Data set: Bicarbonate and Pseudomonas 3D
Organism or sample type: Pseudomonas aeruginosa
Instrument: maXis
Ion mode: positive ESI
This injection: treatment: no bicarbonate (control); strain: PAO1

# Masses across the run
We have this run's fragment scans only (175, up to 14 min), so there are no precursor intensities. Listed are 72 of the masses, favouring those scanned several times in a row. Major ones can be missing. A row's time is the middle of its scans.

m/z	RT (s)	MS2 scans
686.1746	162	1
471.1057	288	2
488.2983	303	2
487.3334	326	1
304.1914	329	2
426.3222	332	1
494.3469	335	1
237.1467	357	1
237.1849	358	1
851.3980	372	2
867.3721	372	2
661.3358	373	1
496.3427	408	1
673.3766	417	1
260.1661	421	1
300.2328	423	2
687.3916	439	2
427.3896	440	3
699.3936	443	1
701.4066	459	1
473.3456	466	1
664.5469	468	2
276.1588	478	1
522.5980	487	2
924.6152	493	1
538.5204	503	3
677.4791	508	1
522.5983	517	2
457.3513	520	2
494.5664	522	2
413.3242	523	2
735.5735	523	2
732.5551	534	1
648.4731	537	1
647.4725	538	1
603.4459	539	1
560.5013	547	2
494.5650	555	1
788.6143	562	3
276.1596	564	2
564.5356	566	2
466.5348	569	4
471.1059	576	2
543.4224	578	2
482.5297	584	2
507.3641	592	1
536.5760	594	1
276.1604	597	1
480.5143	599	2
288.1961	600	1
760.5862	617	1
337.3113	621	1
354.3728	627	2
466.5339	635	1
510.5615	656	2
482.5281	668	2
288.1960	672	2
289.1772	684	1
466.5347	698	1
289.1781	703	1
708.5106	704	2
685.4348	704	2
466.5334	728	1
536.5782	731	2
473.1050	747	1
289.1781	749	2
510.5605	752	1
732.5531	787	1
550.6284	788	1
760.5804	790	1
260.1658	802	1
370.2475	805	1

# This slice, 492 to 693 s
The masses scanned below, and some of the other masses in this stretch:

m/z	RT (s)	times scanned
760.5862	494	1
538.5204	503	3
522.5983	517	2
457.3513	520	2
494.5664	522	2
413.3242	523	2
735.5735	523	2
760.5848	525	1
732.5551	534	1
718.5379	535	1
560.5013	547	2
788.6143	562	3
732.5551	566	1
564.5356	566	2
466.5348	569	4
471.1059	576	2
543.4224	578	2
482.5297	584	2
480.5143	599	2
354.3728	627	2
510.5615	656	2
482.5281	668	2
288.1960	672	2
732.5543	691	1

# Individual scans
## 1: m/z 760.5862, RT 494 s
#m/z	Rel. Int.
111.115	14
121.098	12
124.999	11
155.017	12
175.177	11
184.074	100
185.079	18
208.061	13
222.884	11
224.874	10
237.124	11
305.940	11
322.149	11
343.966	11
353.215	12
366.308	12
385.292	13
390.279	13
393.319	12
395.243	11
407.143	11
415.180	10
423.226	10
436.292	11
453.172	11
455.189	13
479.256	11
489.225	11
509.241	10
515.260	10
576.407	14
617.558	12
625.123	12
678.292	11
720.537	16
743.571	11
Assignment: [M+H]+ of PC 34:1, C42H82NO8P (rule-based lipid annotation).
Peak formulas, by exact mass:
124.999 C2H6O4P+
208.061 C10H10NO4+
237.124 C10H22O4P+
385.292 C22H41O5+

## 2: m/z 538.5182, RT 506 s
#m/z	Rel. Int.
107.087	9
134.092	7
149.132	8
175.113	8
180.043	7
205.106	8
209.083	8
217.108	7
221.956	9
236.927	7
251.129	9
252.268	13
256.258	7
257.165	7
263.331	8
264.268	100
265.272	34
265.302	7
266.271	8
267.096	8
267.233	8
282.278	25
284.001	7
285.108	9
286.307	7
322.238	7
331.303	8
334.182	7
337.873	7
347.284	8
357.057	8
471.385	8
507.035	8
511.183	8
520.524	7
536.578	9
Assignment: The fragments point to ceramide: Cer 18:1;O2/16:0, C34H67NO3, [M+H]+.
Peak formulas, by exact mass:
149.132 C11H17+
252.268 C17H34N+
264.268 C18H34N+
267.233 C17H31O2+
282.278 C18H36NO+

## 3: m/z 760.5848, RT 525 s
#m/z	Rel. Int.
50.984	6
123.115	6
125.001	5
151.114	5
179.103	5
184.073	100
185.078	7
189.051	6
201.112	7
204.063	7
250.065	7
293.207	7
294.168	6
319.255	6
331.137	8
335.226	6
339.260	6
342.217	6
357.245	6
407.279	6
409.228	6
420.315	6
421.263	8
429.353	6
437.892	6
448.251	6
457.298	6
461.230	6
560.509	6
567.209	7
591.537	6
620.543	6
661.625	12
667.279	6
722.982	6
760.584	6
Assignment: Level 3: PC 34:1 | C42H82NO8P | [M+H]+.
Peak formulas, by exact mass:
125.001 C2H6O4P+
184.073 C5H15NO4P+
189.051 C4H14O6P+
201.112 C10H17O4+
204.063 C4H15NO6P+
294.168 C16H24NO4+
342.217 C18H33NO3P+
407.279 C24H39O5+
760.584 C42H83NO8P+ precursor

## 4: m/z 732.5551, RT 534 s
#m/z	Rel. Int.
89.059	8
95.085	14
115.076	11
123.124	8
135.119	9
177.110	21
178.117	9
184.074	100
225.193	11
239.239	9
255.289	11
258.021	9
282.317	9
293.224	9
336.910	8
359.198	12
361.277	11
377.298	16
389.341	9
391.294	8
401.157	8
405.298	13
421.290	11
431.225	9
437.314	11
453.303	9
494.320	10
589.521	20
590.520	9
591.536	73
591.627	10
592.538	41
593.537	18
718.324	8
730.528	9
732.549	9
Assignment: Ion formula C40H79NO8P+; adduct and structure open. (p = 0.92). Likely class: Glycerophospholipids.
Peak formulas, by exact mass:
95.085 C7H11+
282.317 C19H40N+
361.277 C26H35N+•
389.341 C26H45O2+
391.294 C21H44O4P+
437.314 C25H43NO5+•
494.320 C24H49NO7P+
589.521 C38H69O4+
591.536 C38H71O4+ (loss of C2H8NO4P)
592.538 C34H75NO4P+ (loss of C6H4O4)
732.549 C40H79NO8P+ precursor

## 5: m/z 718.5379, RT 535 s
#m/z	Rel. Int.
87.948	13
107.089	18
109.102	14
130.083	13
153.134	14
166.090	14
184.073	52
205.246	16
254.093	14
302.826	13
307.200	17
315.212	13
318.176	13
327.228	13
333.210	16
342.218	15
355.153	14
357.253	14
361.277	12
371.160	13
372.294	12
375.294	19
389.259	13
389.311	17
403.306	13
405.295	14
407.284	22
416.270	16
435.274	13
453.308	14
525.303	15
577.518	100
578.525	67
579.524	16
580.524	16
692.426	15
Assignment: Ion formula C39H77NO8P+; adduct and structure open. (p = 0.97). Likely class: Glycerophospholipids.
Peak formulas, by exact mass:
184.073 C5H15NO4P+
254.093 C12H17NO3P+
315.212 C24H27+
327.228 C15H36O5P+
333.210 C23H27NO+•
342.218 C18H33NO3P+
357.253 C20H38O3P+
361.277 C26H35N+•
371.160 C18H28O6P+
375.294 C27H37N+•
577.518 C37H69O4+ (loss of C2H8NO4P)
578.525 C33H73NO4P+ (loss of C6H4O4)

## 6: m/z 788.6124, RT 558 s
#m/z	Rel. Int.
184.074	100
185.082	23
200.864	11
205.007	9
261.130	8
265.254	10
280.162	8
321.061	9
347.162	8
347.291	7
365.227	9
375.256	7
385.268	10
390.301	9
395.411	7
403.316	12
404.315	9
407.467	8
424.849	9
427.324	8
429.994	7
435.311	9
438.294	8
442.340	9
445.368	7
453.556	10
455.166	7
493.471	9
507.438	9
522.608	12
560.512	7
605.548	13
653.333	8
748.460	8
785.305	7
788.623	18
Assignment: [M+H]+ of PC 36:1, C44H86NO8P (rule-based lipid annotation).
Peak formulas, by exact mass:
184.074 C5H15NO4P+
185.082 C9H13O4+
265.254 C18H33O+
347.291 C23H39O2+
390.301 C24H40NO3+
404.315 C25H42NO3+
438.294 C21H45NO6P+
442.340 C25H49NO3P+
507.438 C32H59O4+
560.512 C33H71NO3P+
605.548 C39H73O4+ (loss of C5H14NO4P)
788.623 C44H87NO8P+ precursor

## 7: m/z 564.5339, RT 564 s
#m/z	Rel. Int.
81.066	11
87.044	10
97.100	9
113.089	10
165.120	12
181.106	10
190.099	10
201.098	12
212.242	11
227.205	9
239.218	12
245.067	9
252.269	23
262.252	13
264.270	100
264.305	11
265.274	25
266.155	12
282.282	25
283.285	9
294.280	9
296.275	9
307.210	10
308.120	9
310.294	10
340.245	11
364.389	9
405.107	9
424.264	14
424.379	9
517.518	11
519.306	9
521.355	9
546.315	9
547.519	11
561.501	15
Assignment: [M+H]+ of Cer 18:1;O2/18:1, C36H69NO3 (rule-based lipid annotation). Double-bond positions are not determined.
Peak formulas, by exact mass:
87.044 C4H7O2+
97.100 C7H13+
252.269 C17H34N+
262.252 C18H32N+
264.270 C18H34N+
294.280 C19H36NO+
424.379 C26H50NO3+ (loss of C10H20)

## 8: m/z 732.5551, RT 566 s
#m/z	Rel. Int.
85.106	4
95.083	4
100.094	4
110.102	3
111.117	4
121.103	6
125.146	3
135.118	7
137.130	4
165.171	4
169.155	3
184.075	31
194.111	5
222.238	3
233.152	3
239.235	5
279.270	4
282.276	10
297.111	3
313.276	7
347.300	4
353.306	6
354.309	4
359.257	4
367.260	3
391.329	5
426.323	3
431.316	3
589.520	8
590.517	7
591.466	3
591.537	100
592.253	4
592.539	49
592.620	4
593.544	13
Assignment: Ion formula C40H79NO8P+; adduct and structure open. (p = 0.99). Likely class: Glycerophospholipids.
Peak formulas, by exact mass:
239.235 C16H31O+
282.276 C18H36NO+
353.306 C22H41O3+
359.257 C23H35O3+
589.520 C38H69O4+
591.537 C38H71O4+ (loss of C2H8NO4P)

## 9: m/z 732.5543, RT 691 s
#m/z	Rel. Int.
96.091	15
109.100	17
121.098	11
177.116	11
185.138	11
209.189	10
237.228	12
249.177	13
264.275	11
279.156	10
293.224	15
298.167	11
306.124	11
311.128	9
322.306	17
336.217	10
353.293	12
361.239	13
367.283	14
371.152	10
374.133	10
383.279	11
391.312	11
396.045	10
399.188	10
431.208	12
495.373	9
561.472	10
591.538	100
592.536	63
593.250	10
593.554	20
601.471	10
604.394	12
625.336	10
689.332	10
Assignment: PE 35:1, C40H78NO8P, [M+H]+; phosphatidylethanolamine by its class-specific fragments.
Peak formulas, by exact mass:
109.100 C8H13+
177.116 C11H15NO+•
209.189 C14H25O+
298.167 C16H27O3P+•
306.124 C16H21NO3P+
336.217 C19H30NO4+
367.283 C22H39O4+
383.279 C22H39O5+
591.538 C38H71O4+ (loss of C2H8NO4P)
604.394 C31H59NO8P+ (loss of C9H20)

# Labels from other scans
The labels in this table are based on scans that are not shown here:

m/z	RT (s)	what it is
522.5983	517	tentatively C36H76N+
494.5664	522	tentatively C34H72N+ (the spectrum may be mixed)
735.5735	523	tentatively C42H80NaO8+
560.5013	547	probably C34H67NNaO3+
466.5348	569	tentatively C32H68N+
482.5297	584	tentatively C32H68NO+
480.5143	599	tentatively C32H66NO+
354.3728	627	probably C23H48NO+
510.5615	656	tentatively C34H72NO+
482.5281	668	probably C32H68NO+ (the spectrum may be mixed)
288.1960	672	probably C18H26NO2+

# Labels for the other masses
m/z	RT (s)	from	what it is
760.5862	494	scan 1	PC 34:1, C42H82NO8P [M+H]+
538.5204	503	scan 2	Cer 18:1;O2/16:0, C34H67NO3 [M+H]+
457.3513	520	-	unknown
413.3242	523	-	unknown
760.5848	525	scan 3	PC 34:1, C42H82NO8P [M+H]+
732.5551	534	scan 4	C40H79NO8P+
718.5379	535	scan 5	C39H77NO8P+
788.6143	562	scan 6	PC 36:1, C44H86NO8P [M+H]+
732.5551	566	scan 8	C40H79NO8P+
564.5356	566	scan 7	Cer 18:1;O2/18:1, C36H69NO3 [M+H]+
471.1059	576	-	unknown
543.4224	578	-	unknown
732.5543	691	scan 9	PE 35:1, C40H78NO8P [M+H]+